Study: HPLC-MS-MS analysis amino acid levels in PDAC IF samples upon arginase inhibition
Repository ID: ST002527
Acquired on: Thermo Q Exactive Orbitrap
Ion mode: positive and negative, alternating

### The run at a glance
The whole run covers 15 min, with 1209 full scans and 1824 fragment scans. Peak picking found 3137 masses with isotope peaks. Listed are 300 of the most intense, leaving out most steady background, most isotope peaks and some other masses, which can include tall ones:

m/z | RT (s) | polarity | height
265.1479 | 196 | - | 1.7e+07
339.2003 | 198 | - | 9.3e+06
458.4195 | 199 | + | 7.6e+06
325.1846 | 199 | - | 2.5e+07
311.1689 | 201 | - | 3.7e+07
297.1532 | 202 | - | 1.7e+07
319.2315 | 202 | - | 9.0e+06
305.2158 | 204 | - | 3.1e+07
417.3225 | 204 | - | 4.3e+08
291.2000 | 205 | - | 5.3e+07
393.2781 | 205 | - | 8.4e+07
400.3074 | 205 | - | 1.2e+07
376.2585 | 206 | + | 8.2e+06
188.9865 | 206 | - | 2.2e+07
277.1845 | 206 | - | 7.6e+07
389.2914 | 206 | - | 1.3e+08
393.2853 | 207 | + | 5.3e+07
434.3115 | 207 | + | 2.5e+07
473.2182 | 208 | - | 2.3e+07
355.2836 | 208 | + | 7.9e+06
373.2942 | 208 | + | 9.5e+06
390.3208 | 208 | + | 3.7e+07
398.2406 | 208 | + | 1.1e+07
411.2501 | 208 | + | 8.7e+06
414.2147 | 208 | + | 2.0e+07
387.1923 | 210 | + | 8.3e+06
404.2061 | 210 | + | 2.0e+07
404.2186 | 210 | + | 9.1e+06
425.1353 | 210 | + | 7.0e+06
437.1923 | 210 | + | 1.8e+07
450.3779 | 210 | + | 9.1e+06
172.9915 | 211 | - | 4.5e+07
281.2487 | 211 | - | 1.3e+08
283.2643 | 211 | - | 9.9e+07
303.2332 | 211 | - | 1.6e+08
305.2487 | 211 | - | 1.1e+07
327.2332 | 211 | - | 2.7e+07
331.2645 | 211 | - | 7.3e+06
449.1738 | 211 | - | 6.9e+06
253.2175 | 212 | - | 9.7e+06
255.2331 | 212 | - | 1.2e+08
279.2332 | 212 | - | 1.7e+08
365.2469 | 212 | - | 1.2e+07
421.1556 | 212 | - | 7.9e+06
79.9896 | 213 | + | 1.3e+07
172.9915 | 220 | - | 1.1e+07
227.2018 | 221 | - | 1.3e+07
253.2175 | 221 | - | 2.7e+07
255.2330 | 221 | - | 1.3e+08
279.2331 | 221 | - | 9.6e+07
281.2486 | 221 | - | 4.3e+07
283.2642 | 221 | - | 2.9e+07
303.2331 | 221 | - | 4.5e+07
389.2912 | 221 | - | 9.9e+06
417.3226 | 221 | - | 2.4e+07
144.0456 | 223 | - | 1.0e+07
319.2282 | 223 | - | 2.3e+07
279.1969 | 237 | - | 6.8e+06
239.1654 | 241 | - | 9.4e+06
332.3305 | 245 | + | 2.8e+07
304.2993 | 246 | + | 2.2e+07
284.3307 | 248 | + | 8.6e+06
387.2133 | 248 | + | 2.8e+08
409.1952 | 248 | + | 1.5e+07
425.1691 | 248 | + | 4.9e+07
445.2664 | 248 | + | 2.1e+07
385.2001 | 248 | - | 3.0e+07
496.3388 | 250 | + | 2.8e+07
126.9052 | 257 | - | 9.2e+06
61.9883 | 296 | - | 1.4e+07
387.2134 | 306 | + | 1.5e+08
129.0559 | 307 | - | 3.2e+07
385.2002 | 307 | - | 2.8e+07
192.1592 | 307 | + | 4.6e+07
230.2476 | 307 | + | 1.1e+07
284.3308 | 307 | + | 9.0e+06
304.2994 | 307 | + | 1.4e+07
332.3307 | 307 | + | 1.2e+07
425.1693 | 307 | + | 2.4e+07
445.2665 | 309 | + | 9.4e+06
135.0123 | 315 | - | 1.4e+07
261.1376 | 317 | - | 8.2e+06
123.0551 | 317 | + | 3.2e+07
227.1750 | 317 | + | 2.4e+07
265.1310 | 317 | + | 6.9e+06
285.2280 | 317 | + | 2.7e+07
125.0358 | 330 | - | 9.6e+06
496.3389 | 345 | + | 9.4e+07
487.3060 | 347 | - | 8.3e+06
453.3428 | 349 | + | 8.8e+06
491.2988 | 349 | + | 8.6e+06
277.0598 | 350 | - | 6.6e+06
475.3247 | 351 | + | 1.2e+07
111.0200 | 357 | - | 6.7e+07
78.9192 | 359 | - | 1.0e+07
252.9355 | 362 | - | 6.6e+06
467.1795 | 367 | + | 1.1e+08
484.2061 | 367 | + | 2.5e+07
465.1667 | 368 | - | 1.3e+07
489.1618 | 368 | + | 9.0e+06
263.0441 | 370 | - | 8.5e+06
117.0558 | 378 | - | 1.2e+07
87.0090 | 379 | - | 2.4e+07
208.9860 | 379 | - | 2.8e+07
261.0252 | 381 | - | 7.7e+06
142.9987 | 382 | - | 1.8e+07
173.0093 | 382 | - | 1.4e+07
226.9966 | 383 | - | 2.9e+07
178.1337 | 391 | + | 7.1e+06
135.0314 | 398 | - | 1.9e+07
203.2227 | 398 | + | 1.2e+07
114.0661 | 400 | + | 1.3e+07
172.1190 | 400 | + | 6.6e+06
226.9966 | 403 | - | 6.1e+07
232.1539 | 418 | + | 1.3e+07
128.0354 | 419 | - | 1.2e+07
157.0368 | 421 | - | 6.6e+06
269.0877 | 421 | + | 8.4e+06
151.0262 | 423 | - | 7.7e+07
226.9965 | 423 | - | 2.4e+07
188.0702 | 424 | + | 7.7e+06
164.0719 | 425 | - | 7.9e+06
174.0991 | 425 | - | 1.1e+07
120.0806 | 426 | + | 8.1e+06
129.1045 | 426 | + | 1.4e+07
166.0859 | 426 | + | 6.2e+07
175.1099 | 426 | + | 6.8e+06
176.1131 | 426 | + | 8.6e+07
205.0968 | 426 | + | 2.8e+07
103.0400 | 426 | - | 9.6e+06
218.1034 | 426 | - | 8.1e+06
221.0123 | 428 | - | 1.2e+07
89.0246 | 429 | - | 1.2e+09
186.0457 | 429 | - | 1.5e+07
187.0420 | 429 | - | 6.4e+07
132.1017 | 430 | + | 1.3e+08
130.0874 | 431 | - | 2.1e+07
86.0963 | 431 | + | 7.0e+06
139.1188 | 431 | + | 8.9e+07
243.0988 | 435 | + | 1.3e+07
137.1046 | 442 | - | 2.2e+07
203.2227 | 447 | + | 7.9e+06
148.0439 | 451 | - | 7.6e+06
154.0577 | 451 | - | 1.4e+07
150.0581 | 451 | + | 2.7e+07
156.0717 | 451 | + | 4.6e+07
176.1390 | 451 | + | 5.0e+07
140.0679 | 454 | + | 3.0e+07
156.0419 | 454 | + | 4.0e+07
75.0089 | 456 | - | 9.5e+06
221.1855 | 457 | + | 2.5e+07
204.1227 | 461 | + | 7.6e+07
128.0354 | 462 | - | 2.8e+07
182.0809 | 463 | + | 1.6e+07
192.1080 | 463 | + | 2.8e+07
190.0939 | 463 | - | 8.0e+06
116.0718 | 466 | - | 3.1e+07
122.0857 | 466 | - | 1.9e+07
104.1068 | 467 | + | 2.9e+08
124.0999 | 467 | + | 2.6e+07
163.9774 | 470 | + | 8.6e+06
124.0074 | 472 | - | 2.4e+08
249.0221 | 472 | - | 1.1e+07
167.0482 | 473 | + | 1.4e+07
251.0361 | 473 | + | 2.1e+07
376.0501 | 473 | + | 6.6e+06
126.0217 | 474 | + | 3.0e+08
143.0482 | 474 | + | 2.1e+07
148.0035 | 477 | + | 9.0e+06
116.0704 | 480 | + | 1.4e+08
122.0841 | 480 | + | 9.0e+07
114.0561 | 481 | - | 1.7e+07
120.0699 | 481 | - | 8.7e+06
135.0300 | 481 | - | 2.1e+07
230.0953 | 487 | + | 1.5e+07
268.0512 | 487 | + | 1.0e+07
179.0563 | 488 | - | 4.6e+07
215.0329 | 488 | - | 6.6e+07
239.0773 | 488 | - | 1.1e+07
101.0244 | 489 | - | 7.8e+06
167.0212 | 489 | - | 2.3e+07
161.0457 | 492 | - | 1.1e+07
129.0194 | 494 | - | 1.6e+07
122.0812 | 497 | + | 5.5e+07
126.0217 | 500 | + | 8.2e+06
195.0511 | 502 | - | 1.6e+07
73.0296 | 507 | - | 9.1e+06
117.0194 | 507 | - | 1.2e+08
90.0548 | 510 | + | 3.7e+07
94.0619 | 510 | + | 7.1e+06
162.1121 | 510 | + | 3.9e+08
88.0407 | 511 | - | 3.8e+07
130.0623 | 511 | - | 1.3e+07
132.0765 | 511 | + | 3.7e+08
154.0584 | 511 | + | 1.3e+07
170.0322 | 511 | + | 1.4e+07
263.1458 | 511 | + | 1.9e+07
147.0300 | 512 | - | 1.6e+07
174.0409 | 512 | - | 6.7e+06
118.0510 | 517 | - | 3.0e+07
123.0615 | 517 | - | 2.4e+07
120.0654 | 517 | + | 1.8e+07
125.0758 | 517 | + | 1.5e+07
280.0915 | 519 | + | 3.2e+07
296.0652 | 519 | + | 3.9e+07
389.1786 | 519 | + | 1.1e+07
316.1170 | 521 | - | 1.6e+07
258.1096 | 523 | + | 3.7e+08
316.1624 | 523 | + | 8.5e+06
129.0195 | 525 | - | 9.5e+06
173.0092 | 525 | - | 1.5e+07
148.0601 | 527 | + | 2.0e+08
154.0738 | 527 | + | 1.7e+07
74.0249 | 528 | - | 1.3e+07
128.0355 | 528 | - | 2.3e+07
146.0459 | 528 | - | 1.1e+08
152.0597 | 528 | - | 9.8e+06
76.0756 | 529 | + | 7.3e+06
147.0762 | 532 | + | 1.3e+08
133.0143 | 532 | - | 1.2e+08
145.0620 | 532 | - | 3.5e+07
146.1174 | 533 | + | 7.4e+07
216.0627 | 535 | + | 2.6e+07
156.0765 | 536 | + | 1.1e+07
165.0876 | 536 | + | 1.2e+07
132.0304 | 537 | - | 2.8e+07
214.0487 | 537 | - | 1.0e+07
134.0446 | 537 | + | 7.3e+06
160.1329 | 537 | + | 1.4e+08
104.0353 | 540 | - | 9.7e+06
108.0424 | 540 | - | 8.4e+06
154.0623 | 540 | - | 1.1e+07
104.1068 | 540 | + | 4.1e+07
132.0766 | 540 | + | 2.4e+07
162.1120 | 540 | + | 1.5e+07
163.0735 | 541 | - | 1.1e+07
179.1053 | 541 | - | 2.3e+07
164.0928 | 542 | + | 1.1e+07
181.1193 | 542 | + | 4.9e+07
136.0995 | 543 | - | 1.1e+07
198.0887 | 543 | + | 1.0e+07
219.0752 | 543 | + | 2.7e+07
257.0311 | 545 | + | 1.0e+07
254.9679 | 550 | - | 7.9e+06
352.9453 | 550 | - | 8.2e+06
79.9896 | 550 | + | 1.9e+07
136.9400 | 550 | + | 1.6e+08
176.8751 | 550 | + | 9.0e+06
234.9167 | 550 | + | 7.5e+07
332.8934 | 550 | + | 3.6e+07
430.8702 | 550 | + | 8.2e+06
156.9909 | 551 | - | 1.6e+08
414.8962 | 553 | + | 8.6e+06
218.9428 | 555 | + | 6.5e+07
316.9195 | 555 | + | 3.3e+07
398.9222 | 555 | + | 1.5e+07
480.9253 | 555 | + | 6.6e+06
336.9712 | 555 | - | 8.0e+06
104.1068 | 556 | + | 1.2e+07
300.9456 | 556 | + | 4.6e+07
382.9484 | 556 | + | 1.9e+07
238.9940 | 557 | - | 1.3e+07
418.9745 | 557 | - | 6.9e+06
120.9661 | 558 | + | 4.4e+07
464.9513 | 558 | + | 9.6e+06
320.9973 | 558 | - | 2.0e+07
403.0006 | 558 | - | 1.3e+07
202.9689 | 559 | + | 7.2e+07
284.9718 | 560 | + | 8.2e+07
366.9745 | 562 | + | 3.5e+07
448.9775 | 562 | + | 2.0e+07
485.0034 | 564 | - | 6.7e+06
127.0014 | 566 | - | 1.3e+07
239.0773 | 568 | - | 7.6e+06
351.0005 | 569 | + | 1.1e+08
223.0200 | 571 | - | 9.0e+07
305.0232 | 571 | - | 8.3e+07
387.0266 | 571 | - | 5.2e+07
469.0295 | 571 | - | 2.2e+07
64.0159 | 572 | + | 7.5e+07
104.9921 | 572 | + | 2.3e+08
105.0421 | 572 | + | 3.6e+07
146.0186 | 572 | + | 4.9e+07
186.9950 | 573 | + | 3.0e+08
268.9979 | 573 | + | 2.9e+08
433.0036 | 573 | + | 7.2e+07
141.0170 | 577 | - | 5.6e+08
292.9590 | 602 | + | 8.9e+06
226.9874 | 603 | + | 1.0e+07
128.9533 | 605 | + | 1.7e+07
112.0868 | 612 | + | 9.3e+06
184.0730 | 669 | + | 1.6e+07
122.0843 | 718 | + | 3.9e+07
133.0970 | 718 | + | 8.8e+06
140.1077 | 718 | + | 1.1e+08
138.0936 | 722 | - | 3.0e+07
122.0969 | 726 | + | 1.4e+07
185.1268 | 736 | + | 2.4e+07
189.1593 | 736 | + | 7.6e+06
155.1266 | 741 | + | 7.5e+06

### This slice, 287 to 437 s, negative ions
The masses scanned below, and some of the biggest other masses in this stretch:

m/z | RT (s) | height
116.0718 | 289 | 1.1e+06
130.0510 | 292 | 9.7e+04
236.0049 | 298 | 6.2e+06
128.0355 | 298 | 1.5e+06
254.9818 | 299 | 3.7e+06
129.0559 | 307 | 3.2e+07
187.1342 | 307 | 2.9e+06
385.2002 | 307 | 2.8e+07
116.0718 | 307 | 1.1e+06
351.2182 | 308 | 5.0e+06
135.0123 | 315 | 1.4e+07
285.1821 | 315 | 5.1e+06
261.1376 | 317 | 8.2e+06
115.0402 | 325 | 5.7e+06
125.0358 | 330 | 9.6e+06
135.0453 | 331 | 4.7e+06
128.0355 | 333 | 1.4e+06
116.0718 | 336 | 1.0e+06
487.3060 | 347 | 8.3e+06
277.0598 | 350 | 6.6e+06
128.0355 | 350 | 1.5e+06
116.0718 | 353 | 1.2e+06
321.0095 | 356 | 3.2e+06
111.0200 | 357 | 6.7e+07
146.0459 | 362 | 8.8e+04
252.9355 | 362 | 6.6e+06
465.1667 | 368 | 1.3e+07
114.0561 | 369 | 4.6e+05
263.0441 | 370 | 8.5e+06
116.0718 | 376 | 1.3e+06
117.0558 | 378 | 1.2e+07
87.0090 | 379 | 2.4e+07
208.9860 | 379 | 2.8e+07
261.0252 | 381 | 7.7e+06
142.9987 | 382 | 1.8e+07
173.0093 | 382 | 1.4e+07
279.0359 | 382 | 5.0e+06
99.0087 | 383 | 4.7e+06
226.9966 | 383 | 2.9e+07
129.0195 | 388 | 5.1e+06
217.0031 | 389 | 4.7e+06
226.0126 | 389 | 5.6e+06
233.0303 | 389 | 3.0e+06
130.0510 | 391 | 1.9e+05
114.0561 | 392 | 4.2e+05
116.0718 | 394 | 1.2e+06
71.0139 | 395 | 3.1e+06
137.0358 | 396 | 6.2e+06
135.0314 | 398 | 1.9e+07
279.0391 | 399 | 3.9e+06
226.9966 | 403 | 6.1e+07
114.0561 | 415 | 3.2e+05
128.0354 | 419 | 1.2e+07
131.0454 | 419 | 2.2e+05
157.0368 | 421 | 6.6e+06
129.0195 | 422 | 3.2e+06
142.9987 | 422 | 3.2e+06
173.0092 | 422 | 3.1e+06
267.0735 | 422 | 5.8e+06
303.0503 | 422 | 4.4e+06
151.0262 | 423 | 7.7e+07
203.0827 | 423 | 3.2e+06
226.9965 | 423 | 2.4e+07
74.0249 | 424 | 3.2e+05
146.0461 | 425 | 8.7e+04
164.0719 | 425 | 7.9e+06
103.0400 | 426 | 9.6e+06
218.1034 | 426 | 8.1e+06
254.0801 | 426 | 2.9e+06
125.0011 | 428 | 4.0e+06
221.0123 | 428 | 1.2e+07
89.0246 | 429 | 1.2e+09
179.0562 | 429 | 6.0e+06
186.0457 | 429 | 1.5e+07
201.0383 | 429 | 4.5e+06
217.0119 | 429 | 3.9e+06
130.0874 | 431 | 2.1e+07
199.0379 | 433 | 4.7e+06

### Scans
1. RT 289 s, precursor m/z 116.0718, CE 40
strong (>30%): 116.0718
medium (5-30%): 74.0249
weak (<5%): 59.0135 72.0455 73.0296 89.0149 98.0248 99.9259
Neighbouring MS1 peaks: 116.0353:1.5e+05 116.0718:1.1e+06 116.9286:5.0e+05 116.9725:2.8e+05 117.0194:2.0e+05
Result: Composition C5H10NO2-; not identified further. Class: Carboxylic acids and derivatives.
Annotated peaks: 116.0718: C5H10NO2- precursor; 74.0249: C2H4NO2- loss of C3H6; 73.0296: C3H5O2- loss of C2H5N; 72.0455: C3H6NO- loss of C2H4O; 59.0135: C2H3O2- loss of C3H7N

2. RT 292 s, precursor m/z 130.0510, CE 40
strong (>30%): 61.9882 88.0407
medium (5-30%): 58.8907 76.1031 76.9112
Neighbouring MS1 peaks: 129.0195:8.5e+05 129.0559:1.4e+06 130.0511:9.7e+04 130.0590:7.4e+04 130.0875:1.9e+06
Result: Composition C5H8NO3-; not identified further.
Annotated peaks: 88.0407: C3H6NO2- loss of C2H2O

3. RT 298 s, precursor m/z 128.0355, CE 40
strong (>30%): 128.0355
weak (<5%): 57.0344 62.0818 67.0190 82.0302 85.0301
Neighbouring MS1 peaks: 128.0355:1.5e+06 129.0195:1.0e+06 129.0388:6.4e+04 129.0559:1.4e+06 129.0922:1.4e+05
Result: Composition C5H6NO3-; not identified further.
Annotated peaks: 128.0355: C5H6NO3- precursor; 85.0301: C4H5O2- loss of HNCO; 82.0302: C4H4NO- loss of CH2O2; 67.0190: C4H3O- loss of CH3NO2; 57.0344: C3H5O- loss of C2HNO2

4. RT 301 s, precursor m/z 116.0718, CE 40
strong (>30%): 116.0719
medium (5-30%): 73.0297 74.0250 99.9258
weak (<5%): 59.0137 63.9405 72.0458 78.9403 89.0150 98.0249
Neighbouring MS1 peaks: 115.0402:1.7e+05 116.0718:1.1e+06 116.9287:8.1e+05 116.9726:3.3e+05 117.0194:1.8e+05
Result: Composition C5H10NO2-; not identified further. Class: Carboxylic acids and derivatives.
Annotated peaks: 116.0719: C5H10NO2- precursor; 74.0250: C2H4NO2- loss of C3H6; 73.0297: C3H5O2- loss of C2H5N; 72.0458: C3H6NO- loss of C2H4O; 59.0137: C2H3O2- loss of C3H7N

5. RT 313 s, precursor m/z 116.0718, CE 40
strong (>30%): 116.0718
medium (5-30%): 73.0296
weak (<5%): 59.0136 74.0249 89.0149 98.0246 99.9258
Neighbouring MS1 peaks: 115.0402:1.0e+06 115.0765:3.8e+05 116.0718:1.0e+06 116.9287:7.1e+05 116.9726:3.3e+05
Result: Composition C5H10NO2-; not identified further. Class: Carboxylic acids and derivatives.
Annotated peaks: 116.0718: C5H10NO2- precursor; 74.0249: C2H4NO2- loss of C3H6; 73.0296: C3H5O2- loss of C2H5N; 59.0136: C2H3O2- loss of C3H7N

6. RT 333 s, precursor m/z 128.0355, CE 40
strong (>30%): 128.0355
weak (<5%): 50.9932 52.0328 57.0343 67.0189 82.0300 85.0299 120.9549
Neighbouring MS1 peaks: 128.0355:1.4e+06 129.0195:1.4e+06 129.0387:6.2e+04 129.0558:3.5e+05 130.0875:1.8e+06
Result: Composition C5H6NO3-; not identified further.
Annotated peaks: 128.0355: C5H6NO3- precursor; 85.0299: C4H5O2- loss of HNCO; 82.0300: C4H4NO- loss of CH2O2; 67.0189: C4H3O- loss of CH3NO2; 57.0343: C3H5O- loss of C2HNO2

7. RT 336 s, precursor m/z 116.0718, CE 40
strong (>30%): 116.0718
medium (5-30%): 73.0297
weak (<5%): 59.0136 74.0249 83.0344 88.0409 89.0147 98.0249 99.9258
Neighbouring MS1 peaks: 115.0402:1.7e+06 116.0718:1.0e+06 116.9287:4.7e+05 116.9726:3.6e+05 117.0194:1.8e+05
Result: Composition C5H10NO2-; not identified further. Class: Carboxylic acids and derivatives.
Annotated peaks: 116.0718: C5H10NO2- precursor; 88.0409: C3H6NO2- loss of C2H4; 74.0249: C2H4NO2- loss of C3H6; 73.0297: C3H5O2- loss of C2H5N; 59.0136: C2H3O2- loss of C3H7N

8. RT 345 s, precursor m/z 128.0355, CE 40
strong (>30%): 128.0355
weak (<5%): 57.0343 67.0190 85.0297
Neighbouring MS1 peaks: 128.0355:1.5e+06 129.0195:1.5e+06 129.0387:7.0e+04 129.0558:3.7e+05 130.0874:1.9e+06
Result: Composition C5H6NO3-; not identified further.
Annotated peaks: 128.0355: C5H6NO3- precursor; 85.0297: C4H5O2- loss of HNCO; 67.0190: C4H3O- loss of CH3NO2; 57.0343: C3H5O- loss of C2HNO2

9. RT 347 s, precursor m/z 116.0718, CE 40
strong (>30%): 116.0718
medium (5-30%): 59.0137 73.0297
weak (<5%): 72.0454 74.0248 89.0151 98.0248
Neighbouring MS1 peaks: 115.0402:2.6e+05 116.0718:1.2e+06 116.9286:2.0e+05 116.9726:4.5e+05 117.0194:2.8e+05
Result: Composition C5H10NO2-; not identified further. Class: Carboxylic acids and derivatives.
Annotated peaks: 116.0718: C5H10NO2- precursor; 74.0248: C2H4NO2- loss of C3H6; 73.0297: C3H5O2- loss of C2H5N; 72.0454: C3H6NO- loss of C2H4O; 59.0137: C2H3O2- loss of C3H7N

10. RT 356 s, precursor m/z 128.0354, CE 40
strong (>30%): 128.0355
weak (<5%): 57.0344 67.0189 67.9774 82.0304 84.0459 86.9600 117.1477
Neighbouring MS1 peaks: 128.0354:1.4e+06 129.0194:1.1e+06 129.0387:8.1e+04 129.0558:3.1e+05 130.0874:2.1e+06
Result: Composition C5H6NO3-; not identified further. Class: Carboxylic acids and derivatives.
Annotated peaks: 128.0355: C5H6NO3- precursor; 84.0459: C4H6NO- loss of CO2; 82.0304: C4H4NO- loss of CH2O2; 67.0189: C4H3O- loss of CH3NO2; 57.0344: C3H5O- loss of C2HNO2

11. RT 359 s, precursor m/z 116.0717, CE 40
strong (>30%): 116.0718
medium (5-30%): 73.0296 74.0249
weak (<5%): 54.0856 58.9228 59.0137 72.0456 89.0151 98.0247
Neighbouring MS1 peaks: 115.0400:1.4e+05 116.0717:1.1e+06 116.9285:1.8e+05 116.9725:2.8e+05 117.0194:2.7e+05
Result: Composition C5H10NO2-; not identified further. Class: Carboxylic acids and derivatives.
Annotated peaks: 116.0718: C5H10NO2- precursor; 74.0249: C2H4NO2- loss of C3H6; 73.0296: C3H5O2- loss of C2H5N; 72.0456: C3H6NO- loss of C2H4O; 59.0137: C2H3O2- loss of C3H7N

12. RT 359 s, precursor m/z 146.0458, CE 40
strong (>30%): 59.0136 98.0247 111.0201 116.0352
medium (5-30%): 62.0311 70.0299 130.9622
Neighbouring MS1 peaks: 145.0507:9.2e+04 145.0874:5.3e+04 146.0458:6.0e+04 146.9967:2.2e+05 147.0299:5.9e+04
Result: Composition C5H8NO4-; not identified further.
Annotated peaks: 116.0352: C4H6NO3- loss of CH2O; 98.0247: C4H4NO2- loss of CH4O2; 70.0299: C3H4NO- loss of C2H4O3; 59.0136: C2H3O2- loss of C3H5NO2

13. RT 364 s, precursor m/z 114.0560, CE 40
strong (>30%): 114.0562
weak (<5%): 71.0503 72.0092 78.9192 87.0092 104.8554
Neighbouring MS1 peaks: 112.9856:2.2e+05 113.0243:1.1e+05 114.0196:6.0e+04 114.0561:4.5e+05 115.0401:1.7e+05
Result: Tentative composition C5H8NO2-. A better scan would help confirm this.

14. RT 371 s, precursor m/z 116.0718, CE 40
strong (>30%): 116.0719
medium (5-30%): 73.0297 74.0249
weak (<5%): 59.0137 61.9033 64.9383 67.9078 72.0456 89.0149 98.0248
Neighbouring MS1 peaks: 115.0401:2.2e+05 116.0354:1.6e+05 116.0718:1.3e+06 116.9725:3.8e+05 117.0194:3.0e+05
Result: Composition C5H10NO2-; not identified further. Class: Carboxylic acids and derivatives.
Annotated peaks: 116.0719: C5H10NO2- precursor; 74.0249: C2H4NO2- loss of C3H6; 73.0297: C3H5O2- loss of C2H5N; 72.0456: C3H6NO- loss of C2H4O; 59.0137: C2H3O2- loss of C3H7N

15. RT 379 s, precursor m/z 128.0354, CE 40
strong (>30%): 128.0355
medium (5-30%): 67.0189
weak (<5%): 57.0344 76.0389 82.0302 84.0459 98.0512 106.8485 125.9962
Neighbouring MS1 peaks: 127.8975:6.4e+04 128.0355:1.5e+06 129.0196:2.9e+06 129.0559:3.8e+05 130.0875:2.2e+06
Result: Composition C5H6NO3-; not identified further. Class: Carboxylic acids and derivatives.
Annotated peaks: 128.0355: C5H6NO3- precursor; 84.0459: C4H6NO- loss of CO2; 82.0302: C4H4NO- loss of CH2O2; 67.0189: C4H3O- loss of CH3NO2; 57.0344: C3H5O- loss of C2HNO2

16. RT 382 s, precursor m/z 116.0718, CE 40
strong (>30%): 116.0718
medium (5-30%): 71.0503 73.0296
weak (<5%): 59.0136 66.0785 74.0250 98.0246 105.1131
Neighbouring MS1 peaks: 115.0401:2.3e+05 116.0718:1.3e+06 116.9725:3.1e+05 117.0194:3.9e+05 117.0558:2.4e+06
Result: Composition C5H10NO2-; not identified further.
Annotated peaks: 116.0718: C5H10NO2- precursor; 74.0250: C2H4NO2- loss of C3H6; 73.0296: C3H5O2- loss of C2H5N; 71.0503: C4H7O- loss of CH3NO; 59.0136: C2H3O2- loss of C3H7N

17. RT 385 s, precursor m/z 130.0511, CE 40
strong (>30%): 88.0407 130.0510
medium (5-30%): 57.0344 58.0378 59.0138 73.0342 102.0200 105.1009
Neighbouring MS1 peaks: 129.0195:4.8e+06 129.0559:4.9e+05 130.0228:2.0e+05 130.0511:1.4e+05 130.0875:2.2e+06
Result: Composition C5H8NO3-; not identified further. Class: Carboxylic acids and derivatives.
Annotated peaks: 130.0510: C5H8NO3- precursor; 102.0200: C3H4NO3- loss of C2H4; 88.0407: C3H6NO2- loss of C2H2O; 59.0138: C2H3O2- loss of C3H5NO; 57.0344: C3H5O- loss of C2H3NO2

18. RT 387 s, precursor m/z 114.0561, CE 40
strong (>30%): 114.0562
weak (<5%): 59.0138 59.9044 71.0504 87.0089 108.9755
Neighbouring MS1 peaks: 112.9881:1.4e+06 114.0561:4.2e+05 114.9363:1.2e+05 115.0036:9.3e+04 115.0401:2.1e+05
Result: Tentative composition C5H8NO2-. A better scan would help confirm this.

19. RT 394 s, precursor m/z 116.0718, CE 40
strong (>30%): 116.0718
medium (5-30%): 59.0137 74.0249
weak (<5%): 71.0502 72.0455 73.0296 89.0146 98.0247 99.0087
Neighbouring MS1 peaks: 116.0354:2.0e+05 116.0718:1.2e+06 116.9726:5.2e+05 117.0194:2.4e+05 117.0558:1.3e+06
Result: Composition C5H10NO2-; not identified further. Class: Carboxylic acids and derivatives.
Annotated peaks: 116.0718: C5H10NO2- precursor; 74.0249: C2H4NO2- loss of C3H6; 73.0296: C3H5O2- loss of C2H5N; 72.0455: C3H6NO- loss of C2H4O; 71.0502: C4H7O- loss of CH3NO; 59.0137: C2H3O2- loss of C3H7N

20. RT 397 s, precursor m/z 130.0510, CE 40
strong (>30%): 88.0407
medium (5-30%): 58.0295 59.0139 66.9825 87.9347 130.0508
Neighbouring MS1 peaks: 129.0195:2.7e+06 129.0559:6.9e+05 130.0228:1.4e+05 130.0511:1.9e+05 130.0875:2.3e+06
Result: Composition C5H8NO3-; not identified further.
Annotated peaks: 130.0508: C5H8NO3- precursor; 88.0407: C3H6NO2- loss of C2H2O; 59.0139: C2H3O2- loss of C3H5NO; 58.0295: C2H4NO- loss of C3H4O2

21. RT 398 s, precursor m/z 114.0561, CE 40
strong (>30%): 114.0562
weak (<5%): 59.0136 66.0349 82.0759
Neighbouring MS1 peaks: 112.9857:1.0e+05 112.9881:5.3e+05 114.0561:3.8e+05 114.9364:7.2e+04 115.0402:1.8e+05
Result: Composition C5H8NO2-; not identified further.
Annotated peaks: 114.0562: C5H8NO2- precursor; 66.0349: C4H4N- loss of CH4O2; 59.0136: C2H3O2- loss of C3H5N

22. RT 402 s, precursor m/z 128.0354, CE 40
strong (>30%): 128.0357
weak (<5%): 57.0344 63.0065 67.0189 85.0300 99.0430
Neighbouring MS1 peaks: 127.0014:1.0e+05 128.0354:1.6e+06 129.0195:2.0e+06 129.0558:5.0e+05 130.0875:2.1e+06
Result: Composition C5H6NO3-; not identified further.
Annotated peaks: 128.0357: C5H6NO3- precursor; 85.0300: C4H5O2- loss of HNCO; 67.0189: C4H3O- loss of CH3NO2; 57.0344: C3H5O- loss of C2HNO2

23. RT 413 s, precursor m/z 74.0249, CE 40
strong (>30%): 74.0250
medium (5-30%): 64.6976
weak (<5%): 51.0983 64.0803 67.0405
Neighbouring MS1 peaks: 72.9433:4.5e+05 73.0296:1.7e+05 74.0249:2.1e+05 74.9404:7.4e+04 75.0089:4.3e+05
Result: Composition C2H4NO2-; not identified further. Possibly formed in the source.

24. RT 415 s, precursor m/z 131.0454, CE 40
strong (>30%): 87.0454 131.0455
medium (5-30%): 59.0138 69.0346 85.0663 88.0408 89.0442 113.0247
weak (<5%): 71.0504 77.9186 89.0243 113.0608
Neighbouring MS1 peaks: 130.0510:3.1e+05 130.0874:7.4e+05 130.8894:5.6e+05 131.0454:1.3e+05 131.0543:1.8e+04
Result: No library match. No formula scored well. Low-mass fragments fit 88.0408 C3H6NO2-, 87.0454 C4H7O2-, 59.0138 C2H3O2-. The spectrum may be mixed.

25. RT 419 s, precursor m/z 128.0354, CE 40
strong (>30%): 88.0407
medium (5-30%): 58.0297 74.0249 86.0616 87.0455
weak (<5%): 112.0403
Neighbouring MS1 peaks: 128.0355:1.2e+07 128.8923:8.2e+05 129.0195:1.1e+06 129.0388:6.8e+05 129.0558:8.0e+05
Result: Tentative composition C5H6NO3-.
Annotated peaks: 74.0249: C2H4NO2- loss of C3H2O; 58.0297: C2H4NO- loss of C3H2O2

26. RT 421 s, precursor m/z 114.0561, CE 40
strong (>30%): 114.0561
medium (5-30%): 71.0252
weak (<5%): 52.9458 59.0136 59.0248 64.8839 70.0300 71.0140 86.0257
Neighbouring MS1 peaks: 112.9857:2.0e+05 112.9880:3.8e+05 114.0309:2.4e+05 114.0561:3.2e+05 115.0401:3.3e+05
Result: Composition C5H8NO2-; not identified further. A better scan would help confirm this.

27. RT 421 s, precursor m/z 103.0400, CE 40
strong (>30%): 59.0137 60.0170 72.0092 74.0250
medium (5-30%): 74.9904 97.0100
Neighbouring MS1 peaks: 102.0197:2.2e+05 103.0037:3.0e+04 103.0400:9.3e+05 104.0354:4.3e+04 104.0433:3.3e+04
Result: Likely formula C4H8O3 ([M-H]-, ion C4H7O3-). Much of the strong signal is not assigned to this ion.

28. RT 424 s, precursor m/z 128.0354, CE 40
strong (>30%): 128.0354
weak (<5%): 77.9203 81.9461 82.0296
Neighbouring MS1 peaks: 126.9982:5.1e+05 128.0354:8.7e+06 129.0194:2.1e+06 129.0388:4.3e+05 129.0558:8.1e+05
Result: Tentative composition C5H6NO3-.

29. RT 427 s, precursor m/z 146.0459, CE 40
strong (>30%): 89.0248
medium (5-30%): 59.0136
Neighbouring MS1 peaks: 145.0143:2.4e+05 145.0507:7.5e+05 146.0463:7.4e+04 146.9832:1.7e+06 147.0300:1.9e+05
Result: Likely formula C5H9NO4 ([M-H]-, ion C5H8NO4-). Class: Carboxylic acids and derivatives.
Annotated peaks: 89.0248: C3H5O3- loss of C2H3NO; 59.0136: C2H3O2- loss of C3H5NO2

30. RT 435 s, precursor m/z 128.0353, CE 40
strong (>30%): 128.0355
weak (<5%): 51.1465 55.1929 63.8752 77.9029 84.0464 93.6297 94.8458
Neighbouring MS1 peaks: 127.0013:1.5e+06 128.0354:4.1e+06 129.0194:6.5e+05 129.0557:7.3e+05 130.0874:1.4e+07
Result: Composition C5H6NO3-; not identified further. A better scan would help confirm this.

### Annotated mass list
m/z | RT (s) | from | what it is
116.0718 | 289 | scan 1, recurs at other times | C5H10NO2- (perhaps background, or a peak's tail)
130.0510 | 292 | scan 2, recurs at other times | C5H8NO3- (perhaps background, or a peak's tail)
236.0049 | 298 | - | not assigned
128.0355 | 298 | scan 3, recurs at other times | C5H6NO3- (perhaps background, or a peak's tail)
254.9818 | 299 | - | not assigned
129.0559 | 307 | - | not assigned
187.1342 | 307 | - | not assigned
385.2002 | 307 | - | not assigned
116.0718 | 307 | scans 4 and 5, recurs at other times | C5H10NO2- (perhaps background, or a peak's tail)
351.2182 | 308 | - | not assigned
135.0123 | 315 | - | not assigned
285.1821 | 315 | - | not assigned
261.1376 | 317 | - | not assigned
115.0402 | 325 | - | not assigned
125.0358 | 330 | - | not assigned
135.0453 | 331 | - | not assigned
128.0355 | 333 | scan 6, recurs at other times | C5H6NO3- (perhaps background, or a peak's tail)
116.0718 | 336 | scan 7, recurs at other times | C5H10NO2- (perhaps background, or a peak's tail)
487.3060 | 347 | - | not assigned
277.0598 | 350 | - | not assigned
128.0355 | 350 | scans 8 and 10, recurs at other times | C5H6NO3- (perhaps background, or a peak's tail)
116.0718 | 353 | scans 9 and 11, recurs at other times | C5H10NO2- (perhaps background, or a peak's tail)
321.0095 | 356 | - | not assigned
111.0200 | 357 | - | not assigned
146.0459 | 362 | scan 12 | C5H8NO4-
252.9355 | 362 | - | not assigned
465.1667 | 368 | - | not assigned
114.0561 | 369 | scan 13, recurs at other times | tentatively C5H8NO2- (perhaps background, or a peak's tail)
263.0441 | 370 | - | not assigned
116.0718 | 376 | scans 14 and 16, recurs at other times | C5H10NO2- (perhaps background, or a peak's tail)
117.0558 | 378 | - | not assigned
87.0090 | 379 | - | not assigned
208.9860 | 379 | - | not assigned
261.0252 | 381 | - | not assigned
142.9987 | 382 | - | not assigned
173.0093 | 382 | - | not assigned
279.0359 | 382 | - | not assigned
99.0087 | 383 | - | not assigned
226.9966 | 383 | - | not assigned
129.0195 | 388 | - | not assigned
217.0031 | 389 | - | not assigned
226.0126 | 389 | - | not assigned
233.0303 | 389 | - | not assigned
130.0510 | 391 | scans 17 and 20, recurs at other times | C5H8NO3- (perhaps background, or a peak's tail)
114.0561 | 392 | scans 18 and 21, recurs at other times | tentatively C5H8NO2- (perhaps background, or a peak's tail)
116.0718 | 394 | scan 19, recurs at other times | C5H10NO2- (perhaps background, or a peak's tail)
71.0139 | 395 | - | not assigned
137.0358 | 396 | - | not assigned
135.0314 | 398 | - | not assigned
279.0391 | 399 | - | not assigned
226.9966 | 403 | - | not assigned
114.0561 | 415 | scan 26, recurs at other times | probably C5H8NO2- (perhaps background, or a peak's tail)
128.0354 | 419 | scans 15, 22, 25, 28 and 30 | C5H6NO3-
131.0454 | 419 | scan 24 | not assigned
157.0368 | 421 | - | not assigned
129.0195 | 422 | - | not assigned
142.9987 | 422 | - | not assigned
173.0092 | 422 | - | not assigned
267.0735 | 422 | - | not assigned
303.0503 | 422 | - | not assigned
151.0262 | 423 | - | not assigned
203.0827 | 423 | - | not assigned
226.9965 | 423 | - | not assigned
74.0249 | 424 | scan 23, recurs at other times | probably C2H4NO2- (perhaps background, or a peak's tail)
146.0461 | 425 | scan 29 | probably C5H9NO4 [M-H]-
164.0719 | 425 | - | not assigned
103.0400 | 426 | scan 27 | probably C4H8O3 [M-H]- (the spectrum may be mixed)
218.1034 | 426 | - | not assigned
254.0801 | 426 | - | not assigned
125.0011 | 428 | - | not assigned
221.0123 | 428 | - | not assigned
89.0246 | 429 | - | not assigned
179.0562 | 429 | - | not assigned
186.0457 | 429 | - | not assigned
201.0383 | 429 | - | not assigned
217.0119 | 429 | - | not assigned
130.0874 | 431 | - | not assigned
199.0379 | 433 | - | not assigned